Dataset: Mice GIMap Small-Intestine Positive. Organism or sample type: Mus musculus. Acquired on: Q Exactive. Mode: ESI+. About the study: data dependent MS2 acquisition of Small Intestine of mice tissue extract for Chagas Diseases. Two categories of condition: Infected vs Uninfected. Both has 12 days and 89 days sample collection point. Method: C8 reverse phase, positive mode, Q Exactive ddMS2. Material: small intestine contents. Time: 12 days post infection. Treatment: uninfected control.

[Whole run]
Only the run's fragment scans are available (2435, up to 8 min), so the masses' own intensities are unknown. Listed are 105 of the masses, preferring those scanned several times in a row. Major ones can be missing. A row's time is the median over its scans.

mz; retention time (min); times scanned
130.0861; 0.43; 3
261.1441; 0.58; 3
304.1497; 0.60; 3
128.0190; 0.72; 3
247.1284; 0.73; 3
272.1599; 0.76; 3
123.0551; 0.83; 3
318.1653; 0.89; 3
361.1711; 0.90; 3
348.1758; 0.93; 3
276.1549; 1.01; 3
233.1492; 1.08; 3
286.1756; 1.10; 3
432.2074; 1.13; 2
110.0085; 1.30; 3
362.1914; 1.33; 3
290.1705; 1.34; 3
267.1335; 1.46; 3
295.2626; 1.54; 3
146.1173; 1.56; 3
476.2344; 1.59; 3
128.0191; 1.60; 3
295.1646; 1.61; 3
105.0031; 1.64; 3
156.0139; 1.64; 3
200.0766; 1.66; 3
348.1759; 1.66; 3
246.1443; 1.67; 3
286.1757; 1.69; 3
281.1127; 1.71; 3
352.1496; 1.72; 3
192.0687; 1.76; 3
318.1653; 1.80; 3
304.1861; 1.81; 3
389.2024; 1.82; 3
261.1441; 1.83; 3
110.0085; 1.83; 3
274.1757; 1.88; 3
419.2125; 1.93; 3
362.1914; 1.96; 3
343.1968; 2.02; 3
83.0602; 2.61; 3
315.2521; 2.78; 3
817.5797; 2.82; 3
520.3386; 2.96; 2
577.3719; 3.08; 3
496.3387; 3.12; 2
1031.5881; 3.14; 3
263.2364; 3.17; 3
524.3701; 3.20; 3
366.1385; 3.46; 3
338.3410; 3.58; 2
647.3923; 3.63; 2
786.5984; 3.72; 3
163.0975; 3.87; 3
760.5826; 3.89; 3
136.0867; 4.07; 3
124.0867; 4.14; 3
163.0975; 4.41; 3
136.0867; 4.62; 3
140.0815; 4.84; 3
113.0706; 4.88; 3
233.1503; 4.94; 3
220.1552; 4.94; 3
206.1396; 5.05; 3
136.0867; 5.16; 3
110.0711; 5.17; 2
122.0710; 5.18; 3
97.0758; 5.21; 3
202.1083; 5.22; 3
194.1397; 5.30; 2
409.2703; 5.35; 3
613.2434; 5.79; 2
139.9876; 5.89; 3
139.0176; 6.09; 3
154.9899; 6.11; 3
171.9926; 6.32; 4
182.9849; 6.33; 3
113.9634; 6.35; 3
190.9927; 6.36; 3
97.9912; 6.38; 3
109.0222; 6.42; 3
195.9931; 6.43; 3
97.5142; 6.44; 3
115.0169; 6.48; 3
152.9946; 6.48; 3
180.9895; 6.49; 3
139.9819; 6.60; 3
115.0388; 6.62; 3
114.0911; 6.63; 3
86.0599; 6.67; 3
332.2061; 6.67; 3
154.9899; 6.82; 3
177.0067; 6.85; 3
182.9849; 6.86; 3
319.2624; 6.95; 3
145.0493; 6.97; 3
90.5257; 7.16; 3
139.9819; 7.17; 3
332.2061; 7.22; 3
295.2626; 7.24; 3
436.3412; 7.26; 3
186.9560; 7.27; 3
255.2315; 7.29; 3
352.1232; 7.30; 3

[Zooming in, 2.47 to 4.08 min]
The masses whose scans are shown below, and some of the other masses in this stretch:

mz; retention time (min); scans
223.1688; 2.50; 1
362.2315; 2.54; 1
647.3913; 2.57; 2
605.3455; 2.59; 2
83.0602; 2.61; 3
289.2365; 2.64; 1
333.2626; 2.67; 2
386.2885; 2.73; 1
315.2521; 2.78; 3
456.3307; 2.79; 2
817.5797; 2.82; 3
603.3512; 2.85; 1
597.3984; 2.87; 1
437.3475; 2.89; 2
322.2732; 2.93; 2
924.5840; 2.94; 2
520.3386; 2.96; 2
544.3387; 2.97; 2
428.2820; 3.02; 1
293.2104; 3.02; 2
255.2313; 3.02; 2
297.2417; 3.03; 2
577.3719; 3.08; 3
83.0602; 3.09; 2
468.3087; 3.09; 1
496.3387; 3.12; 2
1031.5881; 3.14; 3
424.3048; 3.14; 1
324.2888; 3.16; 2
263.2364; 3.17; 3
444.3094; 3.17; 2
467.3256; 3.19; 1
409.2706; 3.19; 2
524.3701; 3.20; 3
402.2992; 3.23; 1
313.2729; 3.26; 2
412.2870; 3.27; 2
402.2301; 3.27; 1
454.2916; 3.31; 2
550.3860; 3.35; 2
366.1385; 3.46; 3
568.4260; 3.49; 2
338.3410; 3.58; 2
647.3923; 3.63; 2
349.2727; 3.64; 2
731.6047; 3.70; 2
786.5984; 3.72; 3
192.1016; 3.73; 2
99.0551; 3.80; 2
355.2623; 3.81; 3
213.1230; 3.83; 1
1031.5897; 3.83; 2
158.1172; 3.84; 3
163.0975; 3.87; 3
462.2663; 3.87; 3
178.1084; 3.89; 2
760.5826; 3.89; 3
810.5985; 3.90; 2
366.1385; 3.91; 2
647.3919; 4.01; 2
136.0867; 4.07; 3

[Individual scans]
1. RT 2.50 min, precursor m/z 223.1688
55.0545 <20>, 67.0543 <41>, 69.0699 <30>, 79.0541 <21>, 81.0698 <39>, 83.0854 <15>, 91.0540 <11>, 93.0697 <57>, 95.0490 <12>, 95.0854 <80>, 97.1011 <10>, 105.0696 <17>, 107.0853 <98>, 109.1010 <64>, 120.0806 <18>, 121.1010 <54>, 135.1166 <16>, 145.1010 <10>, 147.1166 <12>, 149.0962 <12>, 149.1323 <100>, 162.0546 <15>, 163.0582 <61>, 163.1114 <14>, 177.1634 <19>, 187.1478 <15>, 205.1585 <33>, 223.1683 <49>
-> The ion is best explained as C14H23O2+.
Fragment ions: 55.0545: C4H7+ (loss of C10H16O2) | 67.0543: C5H7+ (loss of C9H16O2) | 69.0699: C5H9+ (loss of C9H14O2) | 79.0541: C6H7+ (loss of C8H16O2) | 81.0698: C6H9+ (loss of C8H14O2) | 83.0854: C6H11+ (loss of C8H12O2) | 91.0540: C7H7+ (loss of C7H16O2) | 93.0697: C7H9+ (loss of C7H14O2) | 95.0490: C6H7O+ (loss of C8H16O) | 95.0854: C7H11+ (loss of C7H12O2) | 97.1011: C7H13+ (loss of C7H10O2) | 105.0696: C8H9+ (loss of C6H14O2) | 107.0853: C8H11+ (loss of C6H12O2) | 109.1010: C8H13+ (loss of C6H10O2) | 121.1010: C9H13+ (loss of C5H10O2) | 135.1166: C10H15+ (loss of C4H8O2) | 145.1010: C11H13+ | 147.1166: C11H15+ (loss of C3H8O2) | 149.0962: C10H13O+ (loss of C4H10O) | 149.1323: C11H17+ (loss of C3H6O2) | 163.1114: C11H15O+ (loss of C3H8O) | 177.1634: C13H21+ (loss of CH2O2) | 187.1478: C14H19+ (loss of 2 H2O) | 205.1585: C14H21O+ (loss of H2O) | 223.1683: C14H23O2+ precursor

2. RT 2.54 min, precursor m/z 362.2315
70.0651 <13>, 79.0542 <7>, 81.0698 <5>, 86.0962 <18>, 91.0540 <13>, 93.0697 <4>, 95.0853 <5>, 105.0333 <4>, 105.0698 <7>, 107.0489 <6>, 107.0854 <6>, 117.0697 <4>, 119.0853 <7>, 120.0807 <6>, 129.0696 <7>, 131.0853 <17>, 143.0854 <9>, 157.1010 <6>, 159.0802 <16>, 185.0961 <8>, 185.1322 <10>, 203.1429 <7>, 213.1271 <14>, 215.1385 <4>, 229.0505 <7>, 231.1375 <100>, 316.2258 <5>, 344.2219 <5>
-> C21H32NO4+; most likely C21H31NO4 as [M+H]+. No structure assigned.
Fragment ions: 70.0651: C4H8N+ | 79.0542: C6H7+ | 81.0698: C6H9+ | 86.0962: C5H12N+ | 91.0540: C7H7+ | 93.0697: C7H9+ | 95.0853: C7H11+ | 105.0698: C8H9+ | 107.0489: C7H7O+ | 107.0854: C8H11+ | 119.0853: C9H11+ | 120.0807: C8H10N+ | 129.0696: C10H9+ | 131.0853: C10H11+ | 143.0854: C11H11+ | 157.1010: C12H13+ | 159.0802: C11H11O+ | 185.0961: C13H13O+ (loss of C8H19NO3) | 185.1322: C14H17+ (loss of C7H15NO4) | 203.1429: C14H19O+ (loss of C7H13NO3) | 213.1271: C15H17O+ (loss of C6H15NO3) | 231.1375: C15H19O2+ (loss of C6H13NO2) | 316.2258: C20H30NO2+ (loss of CH2O2) | 344.2219: C21H30NO3+ (loss of H2O)

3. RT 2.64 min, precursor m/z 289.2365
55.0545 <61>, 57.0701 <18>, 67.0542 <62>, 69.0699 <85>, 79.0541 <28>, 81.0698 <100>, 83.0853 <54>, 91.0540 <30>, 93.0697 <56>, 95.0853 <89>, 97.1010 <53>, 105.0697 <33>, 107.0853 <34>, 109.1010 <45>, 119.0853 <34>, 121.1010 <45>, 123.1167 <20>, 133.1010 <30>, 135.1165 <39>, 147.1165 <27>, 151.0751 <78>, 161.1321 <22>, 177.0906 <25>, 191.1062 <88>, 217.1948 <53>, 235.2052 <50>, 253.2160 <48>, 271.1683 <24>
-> C16H33O4+; most likely C16H32O4 as [M+H]+. No structure assigned.
Fragment ions: 55.0545: C4H7+ | 57.0701: C4H9+ | 67.0542: C5H7+ | 69.0699: C5H9+ | 79.0541: C6H7+ | 81.0698: C6H9+ | 83.0853: C6H11+ | 91.0540: C7H7+ | 93.0697: C7H9+ | 95.0853: C7H11+ | 97.1010: C7H13+ (loss of C9H20O4) | 105.0697: C8H9+ | 107.0853: C8H11+ | 109.1010: C8H13+ | 119.0853: C9H11+ | 121.1010: C9H13+ | 123.1167: C9H15+ | 133.1010: C10H13+ | 135.1165: C10H15+ | 147.1165: C11H15+ | 217.1948: C16H25+ | 235.2052: C16H27O+ (loss of 3 H2O) | 253.2160: C16H29O2+ (loss of 2 H2O)
Chance of each structure for C16H32O4 [M+H]+: 10,16-dihydroxyhexadecanoic acid, O=C(O)CCCCCCCCC(O)CCCCCCO 7% | 6,16-dihydroxyhexadecanoic acid, O=C(O)CCCCC(O)CCCCCCCCCCO 4% | none of these 89%

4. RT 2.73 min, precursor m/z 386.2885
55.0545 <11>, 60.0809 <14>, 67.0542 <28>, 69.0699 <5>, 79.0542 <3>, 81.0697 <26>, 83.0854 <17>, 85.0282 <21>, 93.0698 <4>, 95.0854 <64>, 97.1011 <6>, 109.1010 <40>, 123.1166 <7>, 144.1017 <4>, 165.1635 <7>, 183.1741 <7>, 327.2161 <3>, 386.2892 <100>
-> Ion formula C21H40NO5+; adduct and structure open.
Fragment ions: 55.0545: C4H7+ | 60.0809: C3H10N+ | 67.0542: C5H7+ | 69.0699: C5H9+ | 79.0542: C6H7+ | 81.0697: C6H9+ | 83.0854: C6H11+ | 85.0282: C4H5O2+ | 93.0698: C7H9+ | 95.0854: C7H11+ | 97.1011: C7H13+ | 109.1010: C8H13+ | 123.1166: C9H15+ | 144.1017: C7H14NO2+ | 165.1635: C12H21+ | 183.1741: C12H23O+ | 327.2161: C18H31O5+ (loss of C3H9N) | 386.2892: C21H40NO5+ precursor

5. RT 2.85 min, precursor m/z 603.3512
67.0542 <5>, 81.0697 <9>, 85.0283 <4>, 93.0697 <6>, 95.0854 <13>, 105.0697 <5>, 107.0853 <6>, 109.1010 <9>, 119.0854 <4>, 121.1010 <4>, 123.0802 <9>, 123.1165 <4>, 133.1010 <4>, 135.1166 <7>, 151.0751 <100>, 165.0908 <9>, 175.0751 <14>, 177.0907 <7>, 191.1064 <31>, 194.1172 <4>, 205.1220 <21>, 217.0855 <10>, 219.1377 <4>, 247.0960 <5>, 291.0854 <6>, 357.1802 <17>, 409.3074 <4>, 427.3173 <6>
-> Ion formula C34H51O9+; adduct and structure open.
Fragment ions: 67.0542: C5H7+ | 81.0697: C6H9+ | 93.0697: C7H9+ | 95.0854: C7H11+ | 105.0697: C8H9+ | 107.0853: C8H11+ | 109.1010: C8H13+ | 121.1010: C9H13+ | 123.0802: C8H11O+ | 123.1165: C9H15+ | 135.1166: C10H15+ | 151.0751: C9H11O2+ | 165.0908: C10H13O2+ | 175.0751: C11H11O2+ | 177.0907: C11H13O2+ | 191.1064: C12H15O2+ | 205.1220: C13H17O2+ | 217.0855: C13H13O3+ | 219.1377: C14H19O2+ | 247.0960: C14H15O4+ | 291.0854: C15H15O6+

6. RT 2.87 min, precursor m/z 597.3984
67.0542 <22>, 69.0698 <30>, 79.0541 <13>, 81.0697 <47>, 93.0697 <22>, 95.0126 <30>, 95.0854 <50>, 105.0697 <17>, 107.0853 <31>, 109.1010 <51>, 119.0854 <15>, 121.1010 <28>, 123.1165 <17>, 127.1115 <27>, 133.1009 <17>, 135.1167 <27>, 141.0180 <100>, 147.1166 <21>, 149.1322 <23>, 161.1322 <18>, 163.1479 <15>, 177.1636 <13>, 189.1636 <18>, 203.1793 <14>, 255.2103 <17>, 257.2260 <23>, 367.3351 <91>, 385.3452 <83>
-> C33H57O9+; most likely C33H56O9 as [M+H]+. No structure assigned.
Fragment ions: 67.0542: C5H7+ | 69.0698: C5H9+ | 79.0541: C6H7+ | 81.0697: C6H9+ | 93.0697: C7H9+ | 95.0126: C5H3O2+ | 95.0854: C7H11+ | 105.0697: C8H9+ | 107.0853: C8H11+ | 109.1010: C8H13+ | 119.0854: C9H11+ | 121.1010: C9H13+ | 123.1165: C9H15+ | 127.1115: C8H15O+ | 133.1009: C10H13+ | 135.1167: C10H15+ | 141.0180: C6H5O4+ | 147.1166: C11H15+ | 149.1322: C11H17+ | 161.1322: C12H17+ | 163.1479: C12H19+ | 177.1636: C13H21+ | 189.1636: C14H21+ | 203.1793: C15H23+ | 255.2103: C19H27+ | 257.2260: C19H29+ | 367.3351: C27H43+ | 385.3452: C27H45O+

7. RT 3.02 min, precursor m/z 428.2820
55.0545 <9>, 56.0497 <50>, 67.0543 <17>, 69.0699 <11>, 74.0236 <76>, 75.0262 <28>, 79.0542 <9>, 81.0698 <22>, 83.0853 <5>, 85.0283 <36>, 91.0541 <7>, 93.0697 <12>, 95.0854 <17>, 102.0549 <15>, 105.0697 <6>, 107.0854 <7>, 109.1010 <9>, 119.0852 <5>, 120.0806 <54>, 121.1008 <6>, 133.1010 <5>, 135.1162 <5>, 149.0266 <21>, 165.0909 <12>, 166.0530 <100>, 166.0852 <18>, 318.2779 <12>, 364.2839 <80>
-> C23H42NO4S+; most likely C23H41NO4S as [M+H]+. No structure assigned.
Fragment ions: 55.0545: C4H7+ | 56.0497: C3H6N+ | 67.0543: C5H7+ | 69.0699: C5H9+ | 74.0236: C2H4NO2+ | 79.0542: C6H7+ | 81.0698: C6H9+ | 83.0853: C6H11+ | 85.0283: C4H5O2+ | 91.0541: C7H7+ | 93.0697: C7H9+ | 95.0854: C7H11+ | 102.0549: C4H8NO2+ | 105.0697: C8H9+ | 107.0854: C8H11+ | 109.1010: C8H13+ | 119.0852: C9H11+ | 120.0806: C8H10N+ | 121.1008: C9H13+ | 133.1010: C10H13+ | 135.1162: C10H15+ | 149.0266: C5H9O3S+ | 165.0909: C10H13O2+ | 166.0530: C5H12NO3S+ | 166.0852: C9H12NO2+ | 318.2779: C21H36NO+ (loss of C2H6O3S) | 364.2839: C22H38NO3+ (loss of CH4OS)

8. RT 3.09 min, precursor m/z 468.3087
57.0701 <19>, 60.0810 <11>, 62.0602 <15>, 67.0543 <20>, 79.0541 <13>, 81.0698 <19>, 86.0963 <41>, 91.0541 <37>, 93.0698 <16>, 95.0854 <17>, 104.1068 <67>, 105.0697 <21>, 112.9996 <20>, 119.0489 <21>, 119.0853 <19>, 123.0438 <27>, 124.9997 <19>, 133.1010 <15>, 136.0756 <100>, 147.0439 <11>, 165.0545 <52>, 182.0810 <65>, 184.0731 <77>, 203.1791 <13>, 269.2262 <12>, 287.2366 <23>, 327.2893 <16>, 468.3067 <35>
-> Formula only (level 4): ion C29H42NO4+; adduct uncertain.
Fragment ions: 57.0701: C4H9+ | 60.0810: C3H10N+ | 62.0602: C2H8NO+ | 67.0543: C5H7+ | 79.0541: C6H7+ | 81.0698: C6H9+ | 86.0963: C5H12N+ | 91.0541: C7H7+ | 93.0698: C7H9+ | 95.0854: C7H11+ | 104.1068: C5H14NO+ | 105.0697: C8H9+ | 119.0489: C8H7O+ | 119.0853: C9H11+ | 123.0438: C7H7O2+ | 133.1010: C10H13+ | 136.0756: C8H10NO+ | 147.0439: C9H7O2+ | 165.0545: C9H9O3+ | 182.0810: C9H12NO3+ | 203.1791: C15H23+ | 269.2262: C20H29+ (loss of C9H13NO4) | 287.2366: C20H31O+ (loss of C9H11NO3) | 468.3067: C29H42NO4+ precursor

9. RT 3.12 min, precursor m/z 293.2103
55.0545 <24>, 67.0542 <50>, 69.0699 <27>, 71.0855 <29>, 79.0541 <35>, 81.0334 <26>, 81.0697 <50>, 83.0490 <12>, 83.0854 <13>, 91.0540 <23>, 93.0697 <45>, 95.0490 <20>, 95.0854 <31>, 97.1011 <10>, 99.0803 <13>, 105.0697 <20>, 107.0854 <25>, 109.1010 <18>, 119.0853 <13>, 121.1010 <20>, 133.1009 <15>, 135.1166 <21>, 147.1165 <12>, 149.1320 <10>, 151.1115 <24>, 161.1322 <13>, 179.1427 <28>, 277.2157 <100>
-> Ion formula C18H29O3+; adduct and structure open.
Fragment ions: 55.0545: C4H7+ | 67.0542: C5H7+ | 69.0699: C5H9+ | 71.0855: C5H11+ | 79.0541: C6H7+ | 81.0334: C5H5O+ | 81.0697: C6H9+ | 83.0490: C5H7O+ | 83.0854: C6H11+ | 91.0540: C7H7+ | 93.0697: C7H9+ | 95.0490: C6H7O+ (loss of C12H22O2) | 95.0854: C7H11+ (loss of C11H18O3) | 97.1011: C7H13+ (loss of C11H16O3) | 99.0803: C6H11O+ (loss of C12H18O2) | 105.0697: C8H9+ (loss of C10H20O3) | 107.0854: C8H11+ (loss of C10H18O3) | 109.1010: C8H13+ (loss of C10H16O3) | 119.0853: C9H11+ (loss of C9H18O3) | 121.1010: C9H13+ (loss of C9H16O3) | 133.1009: C10H13+ (loss of C8H16O3) | 135.1166: C10H15+ (loss of C8H14O3) | 147.1165: C11H15+ (loss of C7H14O3) | 149.1320: C11H17+ (loss of C7H12O3) | 151.1115: C10H15O+ (loss of C8H14O2) | 161.1322: C12H17+ (loss of C6H12O3) | 179.1427: C12H19O+ (loss of C6H10O2)

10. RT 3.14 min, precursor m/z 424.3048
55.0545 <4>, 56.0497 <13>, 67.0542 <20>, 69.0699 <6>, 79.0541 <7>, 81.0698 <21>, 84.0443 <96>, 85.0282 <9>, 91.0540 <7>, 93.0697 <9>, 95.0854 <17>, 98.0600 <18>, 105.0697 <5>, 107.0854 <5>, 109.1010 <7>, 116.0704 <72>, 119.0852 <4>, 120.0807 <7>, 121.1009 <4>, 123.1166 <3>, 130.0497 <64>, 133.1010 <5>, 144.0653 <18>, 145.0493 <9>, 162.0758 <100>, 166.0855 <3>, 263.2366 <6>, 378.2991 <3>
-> Level 3: related to FA 19:2 amide of aminoadipate, with -CH2 (-14.0157 Da). Formula C24H41NO5, [M+H]+. Treat the relationship as a lead only.
Fragment ions: 55.0545: C4H7+ | 56.0497: C3H6N+ | 67.0542: C5H7+ | 69.0699: C5H9+ | 79.0541: C6H7+ | 81.0698: C6H9+ | 84.0443: C4H6NO+ | 85.0282: C4H5O2+ | 91.0540: C7H7+ | 93.0697: C7H9+ | 95.0854: C7H11+ | 98.0600: C5H8NO+ | 105.0697: C8H9+ | 107.0854: C8H11+ | 109.1010: C8H13+ | 116.0704: C5H10NO2+ | 119.0852: C9H11+ | 120.0807: C8H10N+ | 121.1009: C9H13+ | 130.0497: C5H8NO3+ | 133.1010: C10H13+ | 144.0653: C6H10NO3+ | 145.0493: C6H9O4+ | 162.0758: C6H12NO4+ | 166.0855: C9H12NO2+

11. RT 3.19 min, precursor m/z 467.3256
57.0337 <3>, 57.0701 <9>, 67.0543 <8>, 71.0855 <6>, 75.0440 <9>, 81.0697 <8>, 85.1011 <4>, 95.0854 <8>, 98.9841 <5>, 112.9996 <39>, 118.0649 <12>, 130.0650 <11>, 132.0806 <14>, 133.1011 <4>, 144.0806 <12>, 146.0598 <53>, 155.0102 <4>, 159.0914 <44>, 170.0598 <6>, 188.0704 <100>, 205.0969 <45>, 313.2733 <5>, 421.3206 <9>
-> C29H43N2O3+; most likely C29H42N2O3 as [M+H]+. No structure assigned.
Fragment ions: 57.0701: C4H9+ | 67.0543: C5H7+ | 71.0855: C5H11+ | 75.0440: C3H7O2+ | 81.0697: C6H9+ | 95.0854: C7H11+ | 118.0649: C8H8N+ | 130.0650: C9H8N+ | 132.0806: C9H10N+ | 144.0806: C10H10N+ | 146.0598: C9H8NO+ | 159.0914: C10H11N2+ | 170.0598: C11H8NO+ | 188.0704: C11H10NO2+ | 205.0969: C11H13N2O2+ | 313.2733: C19H37O3+ (loss of C10H6N2) | 421.3206: C28H41N2O+ (loss of CH2O2)

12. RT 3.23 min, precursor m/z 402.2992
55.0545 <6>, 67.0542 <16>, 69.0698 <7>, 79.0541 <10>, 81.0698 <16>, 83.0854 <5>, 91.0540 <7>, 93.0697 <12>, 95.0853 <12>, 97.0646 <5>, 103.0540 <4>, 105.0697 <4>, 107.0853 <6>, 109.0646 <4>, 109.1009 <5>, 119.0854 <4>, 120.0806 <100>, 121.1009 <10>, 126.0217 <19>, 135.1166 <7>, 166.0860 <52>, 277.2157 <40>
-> C25H40NO3+; most likely C25H39NO3 as [M+H]+. No structure assigned.
Fragment ions: 55.0545: C4H7+ | 67.0542: C5H7+ | 69.0698: C5H9+ | 79.0541: C6H7+ | 81.0698: C6H9+ | 83.0854: C6H11+ | 91.0540: C7H7+ | 93.0697: C7H9+ | 95.0853: C7H11+ | 97.0646: C6H9O+ | 103.0540: C8H7+ | 107.0853: C8H11+ | 109.0646: C7H9O+ | 109.1009: C8H13+ | 120.0806: C8H10N+ | 121.1009: C9H13+ | 135.1166: C10H15+ | 166.0860: C9H12NO2+ | 277.2157: C18H29O2+ (loss of C7H11NO)

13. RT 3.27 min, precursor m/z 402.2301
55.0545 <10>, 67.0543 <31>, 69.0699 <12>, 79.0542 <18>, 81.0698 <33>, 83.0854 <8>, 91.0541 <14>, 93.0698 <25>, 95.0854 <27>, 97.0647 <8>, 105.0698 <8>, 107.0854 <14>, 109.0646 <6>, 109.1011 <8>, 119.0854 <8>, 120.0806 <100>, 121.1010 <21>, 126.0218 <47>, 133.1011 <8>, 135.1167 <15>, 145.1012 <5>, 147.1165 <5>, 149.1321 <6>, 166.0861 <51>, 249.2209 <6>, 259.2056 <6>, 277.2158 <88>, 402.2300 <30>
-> Formula C20H35NO5S ([M+H]+), rings plus double bonds: 4. No structure assigned.
Fragment ions: 55.0545: C4H7+ | 67.0543: C5H7+ | 69.0699: C5H9+ | 79.0542: C6H7+ | 81.0698: C6H9+ | 83.0854: C6H11+ | 91.0541: C7H7+ | 93.0698: C7H9+ | 95.0854: C7H11+ | 97.0647: C6H9O+ | 105.0698: C8H9+ | 107.0854: C8H11+ | 109.0646: C7H9O+ | 109.1011: C8H13+ | 119.0854: C9H11+ | 120.0806: C8H10N+ | 121.1010: C9H13+ | 126.0218: C2H8NO3S+ | 133.1011: C10H13+ | 135.1167: C10H15+ | 145.1012: C11H13+ | 147.1165: C11H15+ | 149.1321: C11H17+ | 166.0861: C9H12NO2+ | 249.2209: C17H29O+ (loss of C3H7NO4S) | 259.2056: C18H27O+ | 277.2158: C18H29O2+ (loss of C2H7NO3S) | 402.2300: C20H36NO5S+ precursor

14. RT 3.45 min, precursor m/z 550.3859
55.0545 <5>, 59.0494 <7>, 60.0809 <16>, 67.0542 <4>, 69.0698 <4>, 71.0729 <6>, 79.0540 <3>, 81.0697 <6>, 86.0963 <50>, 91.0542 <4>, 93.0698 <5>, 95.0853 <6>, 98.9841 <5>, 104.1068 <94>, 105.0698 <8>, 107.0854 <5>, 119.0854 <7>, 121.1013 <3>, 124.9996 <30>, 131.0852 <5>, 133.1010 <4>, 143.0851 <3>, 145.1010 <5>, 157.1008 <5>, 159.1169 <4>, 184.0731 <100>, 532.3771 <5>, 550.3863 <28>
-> LPC 20:1, C28H56NO7P, [M+H]+; lysophosphatidylcholine by its class-specific fragments.
Fragment ions: 55.0545: C4H7+ | 59.0494: C3H7O+ | 60.0809: C3H10N+ | 69.0698: C5H9+ | 81.0697: C6H9+ | 86.0963: C5H12N+ | 93.0698: C7H9+ | 95.0853: C7H11+ | 98.9841: H4O4P+ | 104.1068: C5H14NO+ | 105.0698: C8H9+ | 107.0854: C8H11+ | 119.0854: C9H11+ | 124.9996: C2H6O4P+ | 131.0852: C10H11+ | 145.1010: C11H13+ | 157.1008: C12H13+ | 184.0731: C5H15NO4P+ | 550.3863: C28H57NO7P+ precursor

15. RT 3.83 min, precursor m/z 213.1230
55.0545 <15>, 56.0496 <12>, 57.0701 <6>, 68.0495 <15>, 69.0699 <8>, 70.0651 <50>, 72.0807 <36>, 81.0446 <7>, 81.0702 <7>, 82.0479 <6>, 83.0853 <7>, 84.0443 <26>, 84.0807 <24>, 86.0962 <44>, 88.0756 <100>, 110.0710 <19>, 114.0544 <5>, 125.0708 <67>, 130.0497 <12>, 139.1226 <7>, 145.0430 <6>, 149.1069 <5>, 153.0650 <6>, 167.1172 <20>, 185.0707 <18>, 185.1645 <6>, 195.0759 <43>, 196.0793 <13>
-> Ion formula C10H17N2O3+; adduct and structure open.
Fragment ions: 55.0545: C4H7+ (loss of C6H10N2O3) | 56.0496: C3H6N+ (loss of C7H11NO3) | 57.0701: C4H9+ (loss of C6H8N2O3) | 68.0495: C4H6N+ (loss of C6H11NO3) | 69.0699: C5H9+ (loss of C5H8N2O3) | 70.0651: C4H8N+ (loss of C6H9NO3) | 72.0807: C4H10N+ (loss of C6H7NO3) | 81.0446: C4H5N2+ (loss of C6H12O3) | 81.0702: C6H9+ (loss of C4H8N2O3) | 83.0853: C6H11+ (loss of C4H6N2O3) | 84.0443: C4H6NO+ (loss of C6H11NO2) | 84.0807: C5H10N+ (loss of C5H7NO3) | 86.0962: C5H12N+ (loss of C5H5NO3) | 88.0756: C4H10NO+ (loss of C6H7NO2) | 114.0544: C5H8NO2+ (loss of C5H9NO) | 125.0708: C6H9N2O+ (loss of C4H8O2) | 130.0497: C5H8NO3+ (loss of C5H9N) | 139.1226: C8H15N2+ (loss of C2H2O3) | 149.1069: C9H13N2+ (loss of CH2O2 + H2O) | 153.0650: C7H9N2O2+ (loss of C3H8O) | 167.1172: C9H15N2O+ (loss of CH2O2)

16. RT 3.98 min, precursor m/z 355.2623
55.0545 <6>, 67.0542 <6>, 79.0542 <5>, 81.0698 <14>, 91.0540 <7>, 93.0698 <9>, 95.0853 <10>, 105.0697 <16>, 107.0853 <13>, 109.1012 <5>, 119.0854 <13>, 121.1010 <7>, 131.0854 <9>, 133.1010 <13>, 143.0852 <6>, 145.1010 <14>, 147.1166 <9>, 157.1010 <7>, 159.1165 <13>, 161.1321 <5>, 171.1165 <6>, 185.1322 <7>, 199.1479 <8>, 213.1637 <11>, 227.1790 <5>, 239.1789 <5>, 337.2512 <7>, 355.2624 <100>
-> Ion formula C24H35O2+; adduct and structure open. Class: Steroids and steroid derivatives.
Fragment ions: 55.0545: C4H7+ | 67.0542: C5H7+ | 79.0542: C6H7+ | 81.0698: C6H9+ | 91.0540: C7H7+ | 93.0698: C7H9+ | 95.0853: C7H11+ | 105.0697: C8H9+ | 107.0853: C8H11+ | 109.1012: C8H13+ | 119.0854: C9H11+ | 121.1010: C9H13+ | 131.0854: C10H11+ | 133.1010: C10H13+ | 143.0852: C11H11+ | 145.1010: C11H13+ | 147.1166: C11H15+ | 157.1010: C12H13+ (loss of C12H22O2) | 159.1165: C12H15+ (loss of C12H20O2) | 161.1321: C12H17+ (loss of C12H18O2) | 171.1165: C13H15+ (loss of C11H20O2) | 185.1322: C14H17+ (loss of C10H18O2) | 199.1479: C15H19+ (loss of C9H16O2) | 213.1637: C16H21+ (loss of C8H14O2) | 227.1790: C17H23+ (loss of C7H12O2) | 239.1789: C18H23+ (loss of C6H12O2) | 337.2512: C24H33O+ (loss of H2O) | 355.2624: C24H35O2+ precursor

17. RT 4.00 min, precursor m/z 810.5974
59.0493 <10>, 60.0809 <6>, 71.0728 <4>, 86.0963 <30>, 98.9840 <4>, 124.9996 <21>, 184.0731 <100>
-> PC 38:4, C46H84NO8P, [M+H]+; phosphatidylcholine by its class-specific fragments.
Fragment ions: 59.0493: C3H7O+ | 60.0809: C3H10N+ | 86.0963: C5H12N+ | 124.9996: C2H6O4P+ | 184.0731: C5H15NO4P+

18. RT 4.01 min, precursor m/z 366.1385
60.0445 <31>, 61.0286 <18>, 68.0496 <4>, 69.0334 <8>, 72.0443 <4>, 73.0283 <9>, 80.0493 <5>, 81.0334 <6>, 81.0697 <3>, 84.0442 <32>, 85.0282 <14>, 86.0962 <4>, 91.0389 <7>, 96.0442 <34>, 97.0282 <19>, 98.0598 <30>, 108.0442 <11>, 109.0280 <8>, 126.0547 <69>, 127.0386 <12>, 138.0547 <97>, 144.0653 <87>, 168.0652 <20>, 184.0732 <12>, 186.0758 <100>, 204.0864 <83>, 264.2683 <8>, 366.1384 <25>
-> Ion formula C14H24NO10+; adduct and structure open.
Fragment ions: 60.0445: C2H6NO+ | 61.0286: C2H5O2+ | 69.0334: C4H5O+ | 73.0283: C3H5O2+ | 80.0493: C5H6N+ | 81.0334: C5H5O+ | 84.0442: C4H6NO+ | 85.0282: C4H5O2+ | 86.0962: C5H12N+ | 91.0389: C3H7O3+ | 96.0442: C5H6NO+ | 97.0282: C5H5O2+ | 98.0598: C5H8NO+ | 108.0442: C6H6NO+ | 109.0280: C6H5O2+ | 126.0547: C6H8NO2+ | 127.0386: C6H7O3+ | 138.0547: C7H8NO2+ | 144.0653: C6H10NO3+ | 168.0652: C8H10NO3+ (loss of C6H14O7) | 186.0758: C8H12NO4+ (loss of C6H12O6) | 204.0864: C8H14NO5+ (loss of C6H10O5) | 366.1384: C14H24NO10+ precursor

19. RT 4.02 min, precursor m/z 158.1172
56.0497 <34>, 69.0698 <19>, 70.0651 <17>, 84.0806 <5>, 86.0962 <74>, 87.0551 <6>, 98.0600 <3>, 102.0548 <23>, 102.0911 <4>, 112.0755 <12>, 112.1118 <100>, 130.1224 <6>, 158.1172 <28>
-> C8H16NO2+; most likely C8H15NO2 as [M+H]+. No structure assigned.
Fragment ions: 56.0497: C3H6N+ (loss of C5H10O2) | 69.0698: C5H9+ (loss of C3H7NO2) | 70.0651: C4H8N+ (loss of C4H8O2) | 84.0806: C5H10N+ (loss of C3H6O2) | 86.0962: C5H12N+ (loss of C3H4O2) | 102.0548: C4H8NO2+ (loss of C4H8) | 102.0911: C5H12NO+ (loss of C3H4O) | 112.0755: C6H10NO+ (loss of C2H6O) | 112.1118: C7H14N+ (loss of CH2O2) | 130.1224: C7H16NO+ (loss of CO) | 158.1172: C8H16NO2+ precursor
Chance of each structure for C8H15NO2 [M+H]+: 2-(ethenylamino)-4-methylpentanoic acid, C=CNC(CC(C)C)C(=O)O 13% | 2-methyl-4-(2-methylpropyl)-1,3-oxazolidin-5-one, CC(C)CC1NC(C)OC1=O 4% | none of these 83%

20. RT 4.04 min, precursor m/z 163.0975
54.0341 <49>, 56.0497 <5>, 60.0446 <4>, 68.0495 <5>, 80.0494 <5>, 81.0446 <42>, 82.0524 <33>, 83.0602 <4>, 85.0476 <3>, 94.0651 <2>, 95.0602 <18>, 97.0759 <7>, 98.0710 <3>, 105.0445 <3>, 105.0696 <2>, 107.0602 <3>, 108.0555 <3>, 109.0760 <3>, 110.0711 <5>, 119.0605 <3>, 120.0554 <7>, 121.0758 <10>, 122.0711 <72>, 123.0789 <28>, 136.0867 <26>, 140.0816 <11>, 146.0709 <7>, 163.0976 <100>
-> Ion formula C8H11N4+; adduct and structure open.
Fragment ions: 54.0341: C3H4N+ (loss of C5H7N3) | 56.0497: C3H6N+ (loss of C5H5N3) | 68.0495: C4H6N+ (loss of C4H5N3) | 80.0494: C5H6N+ (loss of C3H5N3) | 81.0446: C4H5N2+ (loss of C4H6N2) | 83.0602: C4H7N2+ (loss of C4H4N2) | 95.0602: C5H7N2+ (loss of C3H4N2) | 97.0759: C5H9N2+ (loss of C3H2N2) | 105.0445: C6H5N2+ (loss of C2H6N2) | 107.0602: C6H7N2+ (loss of C2H4N2) | 108.0555: C5H6N3+ (loss of C3H5N) | 109.0760: C6H9N2+ (loss of C2H2N2) | 110.0711: C5H8N3+ (loss of C3H3N) | 119.0605: C7H7N2+ (loss of CH4N2) | 120.0554: C6H6N3+ (loss of C2H5N) | 121.0758: C7H9N2+ (loss of CH2N2) | 122.0711: C6H8N3+ (loss of C2H3N) | 123.0789: C6H9N3+• | 136.0867: C7H10N3+ (loss of HCN) | 146.0709: C8H8N3+ (loss of NH3) | 163.0976: C8H11N4+ precursor

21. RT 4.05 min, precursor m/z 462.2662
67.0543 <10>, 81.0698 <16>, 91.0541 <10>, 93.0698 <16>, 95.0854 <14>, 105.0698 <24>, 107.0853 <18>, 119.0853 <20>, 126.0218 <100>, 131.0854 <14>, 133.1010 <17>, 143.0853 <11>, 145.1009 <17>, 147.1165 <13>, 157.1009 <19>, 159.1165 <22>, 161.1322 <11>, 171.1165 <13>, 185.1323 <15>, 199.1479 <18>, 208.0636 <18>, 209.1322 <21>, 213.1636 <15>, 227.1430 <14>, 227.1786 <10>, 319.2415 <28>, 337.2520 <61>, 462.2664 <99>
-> Level 3: related to the [M+H-2H2O]+ ion of Taurocholic acid, CC(CCC(=O)NCCS(=O)(=O)O)C1CCC2C3C(O)CC4CC(O)CCC4(C)C3CC(O)C12C, with -H2O (-18.0106 Da). That gives C26H40NO4S+.
Fragment ions: 67.0543: C5H7+ | 81.0698: C6H9+ | 91.0541: C7H7+ | 93.0698: C7H9+ | 95.0854: C7H11+ | 105.0698: C8H9+ | 107.0853: C8H11+ | 119.0853: C9H11+ | 126.0218: C2H8NO3S+ | 131.0854: C10H11+ | 133.1010: C10H13+ | 143.0853: C11H11+ | 145.1009: C11H13+ | 147.1165: C11H15+ | 157.1009: C12H13+ | 159.1165: C12H15+ | 161.1322: C12H17+ | 171.1165: C13H15+ | 185.1323: C14H17+ | 199.1479: C15H19+ | 208.0636: C7H14NO4S+ | 209.1322: C16H17+ | 213.1636: C16H21+ | 227.1786: C17H23+ | 319.2415: C24H31+ | 337.2520: C24H33O+ (loss of C2H7NO3S) | 462.2664: C26H40NO4S+ precursor

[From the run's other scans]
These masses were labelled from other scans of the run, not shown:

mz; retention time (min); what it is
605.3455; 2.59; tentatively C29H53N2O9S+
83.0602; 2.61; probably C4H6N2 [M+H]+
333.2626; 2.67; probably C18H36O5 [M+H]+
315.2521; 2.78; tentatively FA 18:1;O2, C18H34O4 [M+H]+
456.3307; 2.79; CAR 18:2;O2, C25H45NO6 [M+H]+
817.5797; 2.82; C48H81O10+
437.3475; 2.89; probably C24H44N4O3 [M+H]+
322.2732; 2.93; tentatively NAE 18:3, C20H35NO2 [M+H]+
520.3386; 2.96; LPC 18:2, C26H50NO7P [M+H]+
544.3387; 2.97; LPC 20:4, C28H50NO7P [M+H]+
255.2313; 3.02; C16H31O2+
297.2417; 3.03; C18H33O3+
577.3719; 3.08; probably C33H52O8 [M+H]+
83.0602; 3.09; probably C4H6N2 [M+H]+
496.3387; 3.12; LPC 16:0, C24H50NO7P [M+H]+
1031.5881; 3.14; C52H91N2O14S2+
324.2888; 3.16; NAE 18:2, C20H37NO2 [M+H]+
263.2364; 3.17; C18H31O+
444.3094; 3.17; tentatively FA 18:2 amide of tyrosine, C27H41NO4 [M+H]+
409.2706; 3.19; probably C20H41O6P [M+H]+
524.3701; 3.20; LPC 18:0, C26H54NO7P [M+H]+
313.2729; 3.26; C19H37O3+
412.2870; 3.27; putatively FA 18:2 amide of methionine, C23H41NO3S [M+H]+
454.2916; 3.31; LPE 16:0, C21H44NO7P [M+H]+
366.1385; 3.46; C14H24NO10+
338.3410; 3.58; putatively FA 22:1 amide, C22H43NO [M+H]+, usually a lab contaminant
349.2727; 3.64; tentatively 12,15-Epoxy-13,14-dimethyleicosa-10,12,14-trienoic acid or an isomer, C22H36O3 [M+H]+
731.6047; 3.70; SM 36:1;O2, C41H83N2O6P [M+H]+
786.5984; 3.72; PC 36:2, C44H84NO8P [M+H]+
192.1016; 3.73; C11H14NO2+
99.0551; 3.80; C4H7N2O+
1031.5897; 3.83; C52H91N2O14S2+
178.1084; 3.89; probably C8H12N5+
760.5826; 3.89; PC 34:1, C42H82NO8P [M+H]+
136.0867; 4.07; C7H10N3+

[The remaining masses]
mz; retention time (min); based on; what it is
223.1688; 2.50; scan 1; C14H23O2+
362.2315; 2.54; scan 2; probably C21H31NO4 [M+H]+
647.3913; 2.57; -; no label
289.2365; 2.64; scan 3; probably C16H32O4 [M+H]+
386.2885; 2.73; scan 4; C21H40NO5+
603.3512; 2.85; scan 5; C34H51O9+
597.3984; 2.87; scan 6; probably C33H56O9 [M+H]+
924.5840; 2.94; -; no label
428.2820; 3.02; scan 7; probably C23H41NO4S [M+H]+
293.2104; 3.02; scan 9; C18H29O3+
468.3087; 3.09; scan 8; C29H42NO4+
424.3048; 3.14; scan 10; probably C24H41NO5 [M+H]+
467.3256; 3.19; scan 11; probably C29H42N2O3 [M+H]+
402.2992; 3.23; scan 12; probably C25H39NO3 [M+H]+
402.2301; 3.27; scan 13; probably C20H35NO5S [M+H]+
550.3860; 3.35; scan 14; LPC 20:1, C28H56NO7P [M+H]+
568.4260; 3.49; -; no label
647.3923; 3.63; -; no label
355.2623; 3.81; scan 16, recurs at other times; C24H35O2+ (perhaps background, or a peak's tail)
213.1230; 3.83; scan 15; C10H17N2O3+
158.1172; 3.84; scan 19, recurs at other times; probably C8H15NO2 [M+H]+ (perhaps background, or a peak's tail)
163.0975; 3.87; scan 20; C8H11N4+
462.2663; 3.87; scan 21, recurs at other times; C26H40NO4S+ (perhaps background, or a peak's tail)
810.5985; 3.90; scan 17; PC 38:4, C46H84NO8P [M+H]+
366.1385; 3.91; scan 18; C14H24NO10+
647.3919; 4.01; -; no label